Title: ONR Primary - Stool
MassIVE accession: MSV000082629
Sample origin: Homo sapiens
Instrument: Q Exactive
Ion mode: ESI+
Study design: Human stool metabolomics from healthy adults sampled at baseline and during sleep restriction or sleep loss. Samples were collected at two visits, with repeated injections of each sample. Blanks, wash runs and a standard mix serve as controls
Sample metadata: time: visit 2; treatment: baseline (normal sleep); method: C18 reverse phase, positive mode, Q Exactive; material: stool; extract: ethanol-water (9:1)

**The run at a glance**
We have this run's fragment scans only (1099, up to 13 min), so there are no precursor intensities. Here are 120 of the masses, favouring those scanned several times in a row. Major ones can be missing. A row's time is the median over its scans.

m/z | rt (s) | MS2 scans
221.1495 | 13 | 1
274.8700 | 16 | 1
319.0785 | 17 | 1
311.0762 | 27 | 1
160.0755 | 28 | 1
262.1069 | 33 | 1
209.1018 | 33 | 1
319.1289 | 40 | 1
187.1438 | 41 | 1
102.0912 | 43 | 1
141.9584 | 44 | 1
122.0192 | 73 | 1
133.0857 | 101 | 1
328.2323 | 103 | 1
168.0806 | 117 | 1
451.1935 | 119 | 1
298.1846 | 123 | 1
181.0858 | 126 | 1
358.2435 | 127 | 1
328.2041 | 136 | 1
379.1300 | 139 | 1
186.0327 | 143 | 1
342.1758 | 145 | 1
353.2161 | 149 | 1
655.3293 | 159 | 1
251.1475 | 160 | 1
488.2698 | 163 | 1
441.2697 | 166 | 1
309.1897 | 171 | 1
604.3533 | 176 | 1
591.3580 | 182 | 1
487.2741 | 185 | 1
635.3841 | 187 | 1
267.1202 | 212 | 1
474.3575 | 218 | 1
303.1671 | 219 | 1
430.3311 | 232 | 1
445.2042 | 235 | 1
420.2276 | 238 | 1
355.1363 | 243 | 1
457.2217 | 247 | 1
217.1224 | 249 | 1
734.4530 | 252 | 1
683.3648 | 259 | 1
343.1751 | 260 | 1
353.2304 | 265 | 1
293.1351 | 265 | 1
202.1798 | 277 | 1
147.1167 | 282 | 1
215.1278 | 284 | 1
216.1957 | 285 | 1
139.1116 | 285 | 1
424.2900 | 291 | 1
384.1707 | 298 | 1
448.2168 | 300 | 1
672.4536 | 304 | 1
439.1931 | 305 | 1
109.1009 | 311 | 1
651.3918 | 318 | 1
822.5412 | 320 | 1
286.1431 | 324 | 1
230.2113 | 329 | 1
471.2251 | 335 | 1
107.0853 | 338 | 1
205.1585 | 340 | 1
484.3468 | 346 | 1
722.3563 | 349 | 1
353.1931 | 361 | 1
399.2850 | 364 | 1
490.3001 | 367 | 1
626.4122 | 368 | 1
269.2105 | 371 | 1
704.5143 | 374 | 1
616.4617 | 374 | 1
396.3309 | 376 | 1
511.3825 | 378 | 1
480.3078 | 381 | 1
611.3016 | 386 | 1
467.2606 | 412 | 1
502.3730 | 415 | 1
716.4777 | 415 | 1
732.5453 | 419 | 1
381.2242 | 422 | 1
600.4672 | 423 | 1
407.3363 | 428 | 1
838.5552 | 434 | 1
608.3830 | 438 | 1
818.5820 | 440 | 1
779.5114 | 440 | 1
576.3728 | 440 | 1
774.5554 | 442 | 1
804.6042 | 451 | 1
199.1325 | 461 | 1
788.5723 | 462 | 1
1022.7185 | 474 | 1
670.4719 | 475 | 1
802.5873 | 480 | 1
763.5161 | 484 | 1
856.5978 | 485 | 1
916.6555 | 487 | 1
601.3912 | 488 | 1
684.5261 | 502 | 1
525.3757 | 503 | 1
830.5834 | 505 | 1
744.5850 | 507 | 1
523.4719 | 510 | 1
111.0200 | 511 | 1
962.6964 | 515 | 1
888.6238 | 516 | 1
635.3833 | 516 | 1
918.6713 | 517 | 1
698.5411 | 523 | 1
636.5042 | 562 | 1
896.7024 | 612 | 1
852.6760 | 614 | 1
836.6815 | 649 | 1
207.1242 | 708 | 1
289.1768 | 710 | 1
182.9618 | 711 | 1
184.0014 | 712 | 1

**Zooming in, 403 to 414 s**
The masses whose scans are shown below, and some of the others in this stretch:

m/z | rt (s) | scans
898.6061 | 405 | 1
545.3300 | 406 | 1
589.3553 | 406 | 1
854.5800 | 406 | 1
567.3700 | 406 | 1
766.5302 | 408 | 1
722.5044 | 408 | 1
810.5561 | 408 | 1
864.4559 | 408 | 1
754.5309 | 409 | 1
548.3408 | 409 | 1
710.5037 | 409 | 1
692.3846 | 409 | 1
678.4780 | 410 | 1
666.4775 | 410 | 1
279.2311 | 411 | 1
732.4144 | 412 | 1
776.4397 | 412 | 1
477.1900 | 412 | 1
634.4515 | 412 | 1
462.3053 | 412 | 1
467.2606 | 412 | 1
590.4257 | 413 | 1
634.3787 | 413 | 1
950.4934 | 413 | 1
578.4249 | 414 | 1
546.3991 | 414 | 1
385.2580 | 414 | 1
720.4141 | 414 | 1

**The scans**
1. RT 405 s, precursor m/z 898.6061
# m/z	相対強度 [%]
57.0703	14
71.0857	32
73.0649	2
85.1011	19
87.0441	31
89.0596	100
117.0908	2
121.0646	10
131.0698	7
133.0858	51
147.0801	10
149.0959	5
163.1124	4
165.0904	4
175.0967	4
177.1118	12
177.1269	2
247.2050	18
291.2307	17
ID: [M+NH4]+ of C45H84O16; a weak lead is CCCCCCCCCc1ccc(OCCOCCOCCOCCOCCOCCOCCOCCOCCOCCOCCOCCOCCOCCOCCO)cc1 or something close to it.
Peak assignments:
- 57.0703 = C4H9+
- 71.0857 = C5H11+
- 85.1011 = C6H13+
- 87.0441 = C4H7O2+
- 89.0596 = C4H9O2+
- 121.0646 = C8H9O+
- 131.0698 = C6H11O3+
- 147.0801 = C10H11O+
- 149.0959 = C10H13O+
- 165.0904 = C10H13O2+
- 177.1118 = C8H17O4+
- 247.2050 = C17H27O+
- 291.2307 = C19H31O2+
Chance of each structure for C45H84O16 [M+NH4]+:
- CCCCCCCCCc1ccc(OCCOCCOCCOCCOCCOCCOCCOCCOCCOCCOCCOCCOCCOCCOCCO)cc1 (0.39)
- CCC(C)CCC(CC)c1ccc(OCCOCCOCCOCCOCCOCCOCCOCCOCCOCCOCCOCCOCCOCCOCCO)cc1 (0.04)
- other (0.57)

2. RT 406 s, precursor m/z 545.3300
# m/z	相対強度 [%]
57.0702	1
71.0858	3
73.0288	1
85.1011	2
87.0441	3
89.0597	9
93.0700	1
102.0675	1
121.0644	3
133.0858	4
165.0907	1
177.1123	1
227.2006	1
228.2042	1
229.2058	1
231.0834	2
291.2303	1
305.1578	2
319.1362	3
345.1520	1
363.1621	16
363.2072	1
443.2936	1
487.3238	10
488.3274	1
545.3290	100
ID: [M+Na]+ of C26H50O10; a weak lead is CCCCCCCCCCCC(=O)OCCOCCOCCOCCOCCOCCOCC(=O)O or something close to it.
Peak assignments:
- 57.0702 = C4H9+
- 71.0858 = C5H11+
- 73.0288 = C3H5O2+
- 85.1011 = C6H13+
- 87.0441 = C4H7O2+
- 89.0597 = C4H9O2+
- 121.0644 = C8H9O+
- 177.1123 = C8H17O4+
- 227.2006 = C14H27O2+
- 231.0834 = C8H16NaO6+
- 305.1578 = C12H26NaO7+
- 319.1362 = C12H24NaO8+
- 345.1520 = C14H26NaO8+
- 363.1621 = C14H28NaO9+ (loss of C12H22O)
- 487.3238 = C24H48NaO8+ (loss of C2H2O2)
- 545.3290 = C26H50NaO10+ precursor

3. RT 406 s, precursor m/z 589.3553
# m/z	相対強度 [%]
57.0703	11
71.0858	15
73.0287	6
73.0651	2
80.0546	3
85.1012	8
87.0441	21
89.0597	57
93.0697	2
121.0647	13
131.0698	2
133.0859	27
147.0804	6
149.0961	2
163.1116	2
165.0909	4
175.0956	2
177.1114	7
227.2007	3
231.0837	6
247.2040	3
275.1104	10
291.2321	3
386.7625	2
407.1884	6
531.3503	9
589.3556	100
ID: C28H54NaO11+; most likely C28H54O11 as [M+Na]+. No structure assigned.
Peak assignments:
- 57.0703 = C4H9+
- 71.0858 = C5H11+
- 73.0287 = C3H5O2+
- 73.0651 = C4H9O+
- 85.1012 = C6H13+
- 87.0441 = C4H7O2+
- 89.0597 = C4H9O2+
- 121.0647 = C8H9O+
- 147.0804 = C10H11O+
- 149.0961 = C10H13O+
- 165.0909 = C10H13O2+
- 177.1114 = C8H17O4+
- 227.2007 = C14H27O2+
- 231.0837 = C8H16NaO6+
- 247.2040 = C15H28NaO+
- 275.1104 = C10H20NaO7+
- 291.2321 = C19H31O2+
- 407.1884 = C16H32NaO10+ (loss of C12H22O)
- 531.3503 = C26H52NaO9+ (loss of C2H2O2)
- 589.3556 = C28H54NaO11+ precursor
Chance of each structure for C28H54O11 [M+Na]+:
- CCCCCCCCCCCC(=O)OCCOCCOCCOCCOCCOCCOCCOCC(=O)O (0.22)
- other (0.78)

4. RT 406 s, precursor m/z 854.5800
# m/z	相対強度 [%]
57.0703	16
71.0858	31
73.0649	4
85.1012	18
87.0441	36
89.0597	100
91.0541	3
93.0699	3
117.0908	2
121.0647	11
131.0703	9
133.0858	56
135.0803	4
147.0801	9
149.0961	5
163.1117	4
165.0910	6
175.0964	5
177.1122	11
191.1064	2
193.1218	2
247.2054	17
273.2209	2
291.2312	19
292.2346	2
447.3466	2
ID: [M+NH4]+ of C43H80O15; a weak lead is CCCCCCCCCc1ccc(OCCOCCOCCOCCOCCOCCOCCOCCOCCOCCOCCOCCOCCOCCO)cc1 or something close to it. Class: Phenol ethers.
Peak assignments:
- 57.0703 = C4H9+
- 71.0858 = C5H11+
- 85.1012 = C6H13+
- 87.0441 = C4H7O2+
- 89.0597 = C4H9O2+
- 121.0647 = C8H9O+
- 131.0703 = C6H11O3+
- 147.0801 = C10H11O+
- 149.0961 = C10H13O+
- 165.0910 = C10H13O2+
- 175.0964 = C8H15O4+
- 177.1122 = C8H17O4+
- 247.2054 = C17H27O+
- 291.2312 = C19H31O2+
Chance of each structure for C43H80O15 [M+NH4]+:
- CCCCCCCCCc1ccc(OCCOCCOCCOCCOCCOCCOCCOCCOCCOCCOCCOCCOCCOCCO)cc1 (0.33)
- CCC(C)CCC(CC)c1ccc(OCCOCCOCCOCCOCCOCCOCCOCCOCCOCCOCCOCCOCCOCCO)cc1 (0.06)
- CCCCCCC(C)(C)c1ccc(OCCOCCOCCOCCOCCOCCOCCOCCOCCOCCOCCOCCOCCOCCO)cc1 (0.04)
- other (0.57)

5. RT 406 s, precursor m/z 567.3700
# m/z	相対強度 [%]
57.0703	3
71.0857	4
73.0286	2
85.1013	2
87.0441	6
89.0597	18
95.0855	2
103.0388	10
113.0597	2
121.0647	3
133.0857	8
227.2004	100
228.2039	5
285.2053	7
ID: [M+H]+ of C28H54O11; a weak lead is CCCCCCCCCCCC(=O)OCCOCCOCCOCCOCCOCCOCCOCC(=O)O or something close to it.
Peak assignments:
- 71.0857 = C5H11+
- 87.0441 = C4H7O2+
- 89.0597 = C4H9O2+
- 103.0388 = C4H7O3+
- 227.2004 = C14H27O2+
- 285.2053 = C16H29O4+

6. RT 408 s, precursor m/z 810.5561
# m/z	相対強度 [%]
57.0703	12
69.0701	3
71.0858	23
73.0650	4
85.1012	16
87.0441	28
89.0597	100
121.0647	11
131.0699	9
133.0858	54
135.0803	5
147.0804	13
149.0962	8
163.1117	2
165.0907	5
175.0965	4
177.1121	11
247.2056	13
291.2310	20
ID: [M+NH4]+ of C41H76O14; a weak lead is CCCCCCCCCc1ccc(OCCOCCOCCOCCOCCOCCOCCOCCOCCOCCOCCOCCOCCO)cc1 or something close to it.
Peak assignments:
- 57.0703 = C4H9+
- 71.0858 = C5H11+
- 73.0650 = C4H9O+
- 85.1012 = C6H13+
- 87.0441 = C4H7O2+
- 89.0597 = C4H9O2+
- 121.0647 = C8H9O+
- 131.0699 = C6H11O3+
- 135.0803 = C9H11O+
- 147.0804 = C10H11O+
- 149.0962 = C10H13O+
- 165.0907 = C10H13O2+
- 175.0965 = C8H15O4+
- 177.1121 = C8H17O4+
- 247.2056 = C17H27O+
- 291.2310 = C19H31O2+
Chance of each structure for C41H76O14 [M+NH4]+:
- CCCCCCCCCc1ccc(OCCOCCOCCOCCOCCOCCOCCOCCOCCOCCOCCOCCOCCO)cc1 (0.23)
- CCCCCCC(C)(C)c1ccc(OCCOCCOCCOCCOCCOCCOCCOCCOCCOCCOCCOCCOCCO)cc1 (0.05)
- CCC(C)CCC(CC)c1ccc(OCCOCCOCCOCCOCCOCCOCCOCCOCCOCCOCCOCCOCCO)cc1 (0.05)
- CCCCCC(C)(CC)c1ccc(OCCOCCOCCOCCOCCOCCOCCOCCOCCOCCOCCOCCOCCO)cc1 (0.03)
- other (0.64)

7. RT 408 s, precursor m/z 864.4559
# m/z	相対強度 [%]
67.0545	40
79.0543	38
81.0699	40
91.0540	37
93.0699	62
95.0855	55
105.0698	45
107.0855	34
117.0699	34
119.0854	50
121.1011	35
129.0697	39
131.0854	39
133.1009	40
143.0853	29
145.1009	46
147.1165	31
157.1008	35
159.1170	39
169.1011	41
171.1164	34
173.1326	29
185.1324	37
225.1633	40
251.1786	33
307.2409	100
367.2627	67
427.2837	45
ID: Small ions: 173.1326 C13H17+, 171.1164 C13H15+, 169.1011 C13H13+, 159.1170 C12H15+, 157.1008 C12H13+, 147.1165 C11H15+, 145.1009 C11H13+, 143.0853 C11H11+, 131.0854 C10H11+, 129.0697 C10H9+, 121.1011 C9H13+, 119.0854 C9H11+, 117.0699 C9H9+, 107.0855 C8H11+, 105.0698 C8H9+, 95.0855 C7H11+, 93.0699 C7H9+, 91.0540 C7H7+, 81.0699 C6H9+, 79.0543 C6H7+, 67.0545 C5H7+. Possible markers: 91.0540 (benzyl or tropylium). No confident formula. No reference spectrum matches.

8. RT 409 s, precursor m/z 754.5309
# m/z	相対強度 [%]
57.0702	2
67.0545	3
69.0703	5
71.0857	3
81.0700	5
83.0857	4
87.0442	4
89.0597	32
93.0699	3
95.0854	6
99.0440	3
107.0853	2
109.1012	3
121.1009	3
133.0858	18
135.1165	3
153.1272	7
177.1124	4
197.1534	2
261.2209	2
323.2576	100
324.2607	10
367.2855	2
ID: Candidate ion formulas, none certain: C38H76NO13+, score 0.65. Assuming C38H76NO13+: peaks explained: 323.2576 C20H35O3+, 153.1272 C10H17O+, 95.0854 C7H11+, 89.0597 C4H9O2+, 81.0700 C6H9+, 69.0703 C5H9+. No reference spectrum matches.

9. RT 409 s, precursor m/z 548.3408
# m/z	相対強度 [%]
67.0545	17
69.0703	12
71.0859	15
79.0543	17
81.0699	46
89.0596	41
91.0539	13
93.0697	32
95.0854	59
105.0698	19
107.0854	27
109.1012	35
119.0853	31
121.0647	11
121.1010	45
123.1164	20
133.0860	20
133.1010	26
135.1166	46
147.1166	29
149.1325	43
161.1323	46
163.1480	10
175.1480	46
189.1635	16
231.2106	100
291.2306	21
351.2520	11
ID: Best ion formula, uncertain: C27H50NO10+.
Peak assignments:
- 67.0545 = C5H7+
- 69.0703 = C5H9+
- 71.0859 = C5H11+
- 79.0543 = C6H7+
- 81.0699 = C6H9+
- 89.0596 = C4H9O2+
- 91.0539 = C7H7+
- 93.0697 = C7H9+
- 95.0854 = C7H11+
- 105.0698 = C8H9+
- 107.0854 = C8H11+
- 109.1012 = C8H13+
- 119.0853 = C9H11+
- 121.0647 = C8H9O+
- 121.1010 = C9H13+
- 123.1164 = C9H15+
- 135.1166 = C10H15+
- 147.1166 = C11H15+
- 149.1325 = C11H17+
- 161.1323 = C12H17+
- 163.1480 = C12H19+
- 175.1480 = C13H19+
- 189.1635 = C14H21+
- 231.2106 = C17H27+
- 291.2306 = C19H31O2+
- 351.2520 = C21H35O4+ (loss of C6H15NO6)

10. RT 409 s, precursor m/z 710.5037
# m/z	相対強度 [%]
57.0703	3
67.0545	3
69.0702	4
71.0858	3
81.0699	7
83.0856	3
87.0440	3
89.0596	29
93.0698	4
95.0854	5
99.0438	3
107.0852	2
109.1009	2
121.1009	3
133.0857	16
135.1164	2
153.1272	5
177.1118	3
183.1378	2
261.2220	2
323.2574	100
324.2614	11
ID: Candidate ion formulas, none certain: C36H72NO12+, score 0.68. If right, neutral C36H68O12, [M+NH4]+. Assuming C36H72NO12+: fragment formulas: 323.2574 C20H35O3+, 153.1272 C10H17O+, 95.0854 C7H11+, 89.0596 C4H9O2+, 81.0699 C6H9+. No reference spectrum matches.

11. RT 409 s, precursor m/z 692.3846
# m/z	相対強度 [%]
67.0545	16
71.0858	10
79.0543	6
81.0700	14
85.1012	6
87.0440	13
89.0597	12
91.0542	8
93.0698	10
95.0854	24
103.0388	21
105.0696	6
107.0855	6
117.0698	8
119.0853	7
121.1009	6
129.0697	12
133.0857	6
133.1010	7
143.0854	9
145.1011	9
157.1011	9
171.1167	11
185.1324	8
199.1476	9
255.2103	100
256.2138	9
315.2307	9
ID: Candidate ion formulas, none certain: C33H58NO14+, score 0.72. If right, neutral C33H54O14, [M+NH4]+. Assuming C33H58NO14+: peaks explained: 315.2307 C21H31O2+, 255.2103 C19H27+, 199.1476 C15H19+, 185.1324 C14H17+, 171.1167 C13H15+, 157.1011 C12H13+, 145.1011 C11H13+, 143.0854 C11H11+, 129.0697 C10H9+, 121.1009 C9H13+, 119.0853 C9H11+, 117.0698 C9H9+, 107.0855 C8H11+, 105.0696 C8H9+, 103.0388 C4H7O3+, 95.0854 C7H11+, 93.0698 C7H9+, 91.0542 C7H7+, 89.0597 C4H9O2+, 87.0440 C4H7O2+, 85.1012 C6H13+, 81.0700 C6H9+, 79.0543 C6H7+, 71.0858 C5H11+, 67.0545 C5H7+. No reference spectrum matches.

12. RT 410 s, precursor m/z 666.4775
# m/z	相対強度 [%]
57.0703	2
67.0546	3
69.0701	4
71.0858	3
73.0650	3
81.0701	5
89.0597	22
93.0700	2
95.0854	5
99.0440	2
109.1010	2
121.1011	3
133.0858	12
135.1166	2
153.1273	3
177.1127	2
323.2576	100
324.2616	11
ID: Best ion formula, uncertain: C32H69NNaO11+. This ion alone may not settle the call.
Peak assignments:
- 81.0701 = C6H9+
- 89.0597 = C4H9O2+
- 95.0854 = C7H11+
- 323.2576 = C20H35O3+

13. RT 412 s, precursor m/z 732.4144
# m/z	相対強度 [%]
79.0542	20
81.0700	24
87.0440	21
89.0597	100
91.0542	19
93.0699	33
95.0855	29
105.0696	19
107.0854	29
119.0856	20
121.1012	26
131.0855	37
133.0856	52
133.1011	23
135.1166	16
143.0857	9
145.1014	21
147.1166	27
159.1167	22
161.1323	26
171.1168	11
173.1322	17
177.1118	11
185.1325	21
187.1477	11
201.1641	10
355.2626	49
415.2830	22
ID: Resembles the [M+NH4]+ spectrum of Suavissimoside R1 (CC1CCC2(C(=O)OC3OC(CO)C(O)C(O)C3O)CCC3(C)C(=CCC4C5(C)CC(O)C(O)C(C)(C(=O)O)C5CCC43C)C2C1(C)O, m/z 698.4110); the precursor differs by +H2O2. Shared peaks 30, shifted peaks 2. Formula C36H58O14, [M+NH4]+. The formula is firmer than the structure.
Peak assignments:
- 79.0542 = C6H7+
- 81.0700 = C6H9+
- 89.0597 = C4H9O2+
- 91.0542 = C7H7+
- 93.0699 = C7H9+
- 95.0855 = C7H11+
- 105.0696 = C8H9+
- 107.0854 = C8H11+
- 119.0856 = C9H11+
- 121.1012 = C9H13+
- 131.0855 = C10H11+
- 135.1166 = C10H15+
- 143.0857 = C11H11+
- 145.1014 = C11H13+
- 147.1166 = C11H15+
- 159.1167 = C12H15+
- 161.1323 = C12H17+
- 171.1168 = C13H15+
- 173.1322 = C13H17+
- 185.1325 = C14H17+
- 187.1477 = C14H19+
- 201.1641 = C15H21+

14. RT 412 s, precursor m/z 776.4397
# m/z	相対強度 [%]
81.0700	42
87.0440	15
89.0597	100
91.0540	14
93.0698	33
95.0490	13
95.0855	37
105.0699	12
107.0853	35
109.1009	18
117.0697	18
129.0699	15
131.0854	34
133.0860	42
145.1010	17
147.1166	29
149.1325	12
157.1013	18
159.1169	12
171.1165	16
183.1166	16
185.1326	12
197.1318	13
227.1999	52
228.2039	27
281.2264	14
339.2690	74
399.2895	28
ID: Small ions: 171.1165 C13H15+, 159.1169 C12H15+, 157.1013 C12H13+, 149.1325 C11H17+, 147.1166 C11H15+, 145.1010 C11H13+, 131.0854 C10H11+, 129.0699 C10H9+, 117.0697 C9H9+, 109.1009 C8H13+, 107.0853 C8H11+, 105.0699 C8H9+, 95.0855 C7H11+, 95.0490 C6H7O+, 93.0698 C7H9+, 91.0540 C7H7+, 89.0597 C4H9O2+, 87.0440 C4H7O2+, 81.0700 C6H9+. Possible markers: 89.0597 (polyethylene glycol unit). No confident formula. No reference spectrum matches.

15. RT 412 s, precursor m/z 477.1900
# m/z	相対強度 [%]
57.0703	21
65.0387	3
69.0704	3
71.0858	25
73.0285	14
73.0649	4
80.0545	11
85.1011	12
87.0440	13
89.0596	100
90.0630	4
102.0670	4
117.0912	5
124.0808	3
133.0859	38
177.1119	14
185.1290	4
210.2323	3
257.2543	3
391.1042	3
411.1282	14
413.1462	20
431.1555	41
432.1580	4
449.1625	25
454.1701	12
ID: Small ions: 89.0596 C4H9O2+, 87.0440 C4H7O2+, 85.1011 C6H13+, 73.0285 C3H5O2+, 71.0858 C5H11+, 57.0703 C4H9+. Possible markers: 89.0596 (polyethylene glycol unit). No confident formula. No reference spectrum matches.

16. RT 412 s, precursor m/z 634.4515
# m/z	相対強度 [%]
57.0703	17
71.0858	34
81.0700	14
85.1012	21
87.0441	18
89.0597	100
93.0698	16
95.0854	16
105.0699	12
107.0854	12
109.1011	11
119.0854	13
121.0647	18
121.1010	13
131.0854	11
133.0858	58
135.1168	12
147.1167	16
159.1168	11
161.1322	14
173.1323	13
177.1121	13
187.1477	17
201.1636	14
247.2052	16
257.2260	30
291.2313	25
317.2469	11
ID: [M+NH4]+ of C33H60O10: Nonoxynol-9, CCCCCCCCCc1ccc(OCCOCCOCCOCCOCCOCCOCCOCCOCCO)cc1, or an isomer much like it.
Peak assignments:
- 57.0703 = C4H9+
- 71.0858 = C5H11+
- 81.0700 = C6H9+
- 85.1012 = C6H13+
- 87.0441 = C4H7O2+
- 89.0597 = C4H9O2+
- 93.0698 = C7H9+
- 95.0854 = C7H11+
- 105.0699 = C8H9+
- 107.0854 = C8H11+
- 109.1011 = C8H13+
- 119.0854 = C9H11+
- 121.0647 = C8H9O+
- 121.1010 = C9H13+
- 131.0854 = C10H11+
- 135.1168 = C10H15+
- 147.1167 = C11H15+
- 159.1168 = C12H15+
- 161.1322 = C12H17+
- 173.1323 = C13H17+
- 177.1121 = C8H17O4+
- 187.1477 = C14H19+
- 201.1636 = C15H21+
- 247.2052 = C17H27O+
- 257.2260 = C19H29+
- 291.2313 = C19H31O2+
- 317.2469 = C21H33O2+
Chance of each structure for C33H60O10 [M+NH4]+:
- Nonoxynol-9, CCCCCCCCCc1ccc(OCCOCCOCCOCCOCCOCCOCCOCCOCCO)cc1 (0.47)
- CCC(C)CC(C)(CC)c1ccc(OCCOCCOCCOCCOCCOCCOCCOCCOCCO)cc1 (0.07)
- CCC(C)CCC(CC)c1ccc(OCCOCCOCCOCCOCCOCCOCCOCCOCCO)cc1 (0.05)
- CCCCCCC(C)(C)c1ccc(OCCOCCOCCOCCOCCOCCOCCOCCOCCO)cc1 (0.04)
- other (0.37)

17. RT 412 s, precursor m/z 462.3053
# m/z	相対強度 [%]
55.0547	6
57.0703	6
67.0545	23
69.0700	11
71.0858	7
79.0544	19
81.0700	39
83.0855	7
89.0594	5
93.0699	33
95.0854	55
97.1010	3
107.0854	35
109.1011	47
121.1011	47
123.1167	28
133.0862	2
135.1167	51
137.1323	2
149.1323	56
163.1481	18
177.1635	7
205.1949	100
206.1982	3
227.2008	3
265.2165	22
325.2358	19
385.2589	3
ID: C23H44NO8+; most likely C23H40O8 as [M+NH4]+. No structure assigned. Class: Carboxylic acids and derivatives.
Peak assignments:
- 55.0547 = C4H7+
- 57.0703 = C4H9+
- 67.0545 = C5H7+
- 69.0700 = C5H9+
- 71.0858 = C5H11+
- 79.0544 = C6H7+
- 81.0700 = C6H9+
- 83.0855 = C6H11+
- 89.0594 = C4H9O2+
- 93.0699 = C7H9+
- 95.0854 = C7H11+
- 107.0854 = C8H11+
- 109.1011 = C8H13+
- 121.1011 = C9H13+
- 123.1167 = C9H15+
- 135.1167 = C10H15+
- 149.1323 = C11H17+
- 163.1481 = C12H19+
- 177.1635 = C13H21+
- 205.1949 = C15H25+
- 265.2165 = C17H29O2+ (loss of C6H15NO6)

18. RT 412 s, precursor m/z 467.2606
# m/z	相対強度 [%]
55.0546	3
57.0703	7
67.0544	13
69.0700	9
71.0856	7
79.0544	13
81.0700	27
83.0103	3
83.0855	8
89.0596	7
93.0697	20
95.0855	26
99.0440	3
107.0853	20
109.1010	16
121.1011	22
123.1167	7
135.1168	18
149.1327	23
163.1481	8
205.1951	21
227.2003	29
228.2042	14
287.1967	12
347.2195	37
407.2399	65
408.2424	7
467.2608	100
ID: Comes out with scan 17, and together they fit one molecule, C23H40O8, as [M+NH4]+ there and [M+Na]+ here. So this ion is probably C23H40NaO8+.
Peak assignments:
- 55.0546 = C4H7+
- 57.0703 = C4H9+
- 67.0544 = C5H7+
- 69.0700 = C5H9+
- 71.0856 = C5H11+
- 79.0544 = C6H7+
- 81.0700 = C6H9+
- 83.0103 = C2H4NaO2+
- 83.0855 = C6H11+
- 89.0596 = C4H9O2+
- 93.0697 = C7H9+
- 95.0855 = C7H11+
- 99.0440 = C5H7O2+
- 107.0853 = C8H11+
- 109.1010 = C8H13+
- 121.1011 = C9H13+
- 123.1167 = C9H15+
- 135.1168 = C10H15+
- 149.1327 = C11H17+
- 163.1481 = C12H19+
- 205.1951 = C15H25+
- 227.2003 = C14H27O2+
- 347.2195 = C19H32NaO4+ (loss of C4H8O4)
- 407.2399 = C21H36NaO6+ (loss of C2H4O2)
- 467.2608 = C23H40NaO8+ precursor

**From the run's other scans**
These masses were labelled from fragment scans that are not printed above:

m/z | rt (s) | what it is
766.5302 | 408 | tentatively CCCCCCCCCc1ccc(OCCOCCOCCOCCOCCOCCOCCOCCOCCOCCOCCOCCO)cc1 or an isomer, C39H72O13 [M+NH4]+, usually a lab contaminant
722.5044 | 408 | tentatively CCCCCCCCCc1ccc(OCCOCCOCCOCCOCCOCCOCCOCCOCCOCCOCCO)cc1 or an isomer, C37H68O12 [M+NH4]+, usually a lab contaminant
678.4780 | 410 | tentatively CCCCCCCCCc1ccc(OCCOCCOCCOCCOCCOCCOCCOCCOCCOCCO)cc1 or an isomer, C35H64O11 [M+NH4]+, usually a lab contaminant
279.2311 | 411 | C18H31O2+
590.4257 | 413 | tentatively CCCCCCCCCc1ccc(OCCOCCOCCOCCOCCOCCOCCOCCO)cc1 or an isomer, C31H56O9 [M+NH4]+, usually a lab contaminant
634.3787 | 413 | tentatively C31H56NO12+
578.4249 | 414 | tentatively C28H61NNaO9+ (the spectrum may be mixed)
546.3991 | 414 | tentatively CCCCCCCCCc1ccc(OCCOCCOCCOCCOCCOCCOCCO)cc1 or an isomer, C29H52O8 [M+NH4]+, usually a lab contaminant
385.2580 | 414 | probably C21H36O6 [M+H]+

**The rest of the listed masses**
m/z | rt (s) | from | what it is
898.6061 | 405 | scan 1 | tentatively CCCCCCCCCc1ccc(OCCOCCOCCOCCOCCOCCOCCOCCOCCOCCOCCOCCOCCOCCOCCO)cc1 or an isomer, C45H84O16 [M+NH4]+, usually a lab contaminant
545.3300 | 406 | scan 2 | tentatively CCCCCCCCCCCC(=O)OCCOCCOCCOCCOCCOCCOCC(=O)O or an isomer, C26H50O10 [M+Na]+, usually a lab contaminant
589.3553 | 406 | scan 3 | probably C28H54O11 [M+Na]+
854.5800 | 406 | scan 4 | tentatively CCCCCCCCCc1ccc(OCCOCCOCCOCCOCCOCCOCCOCCOCCOCCOCCOCCOCCOCCO)cc1 or an isomer, C43H80O15 [M+NH4]+, usually a lab contaminant
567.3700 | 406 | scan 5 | tentatively CCCCCCCCCCCC(=O)OCCOCCOCCOCCOCCOCCOCCOCC(=O)O or an isomer, C28H54O11 [M+H]+, usually a lab contaminant
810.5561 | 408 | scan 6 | tentatively CCCCCCCCCc1ccc(OCCOCCOCCOCCOCCOCCOCCOCCOCCOCCOCCOCCOCCO)cc1 or an isomer, C41H76O14 [M+NH4]+, usually a lab contaminant
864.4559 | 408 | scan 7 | unknown
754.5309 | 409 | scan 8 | unknown
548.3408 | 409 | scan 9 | tentatively C27H50NO10+
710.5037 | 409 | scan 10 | unknown
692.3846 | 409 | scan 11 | unknown
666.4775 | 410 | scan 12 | tentatively C32H69NNaO11+
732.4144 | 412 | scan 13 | probably C36H58O14 [M+NH4]+
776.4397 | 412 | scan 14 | unknown
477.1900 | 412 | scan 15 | unknown
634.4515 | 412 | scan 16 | Nonoxynol-9 or an isomer, C33H60O10 [M+NH4]+, usually a lab contaminant
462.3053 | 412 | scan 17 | probably C23H40O8 [M+NH4]+
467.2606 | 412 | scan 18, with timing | probably [M+Na]+ of the molecule that gives 462.3053 (C23H40O8)
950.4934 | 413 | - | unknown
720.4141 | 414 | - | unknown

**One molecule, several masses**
- At 412 s, 2 masses probably come from one molecule, C23H40O8: 462.3053 [M+NH4]+ and 467.2606 [M+Na]+.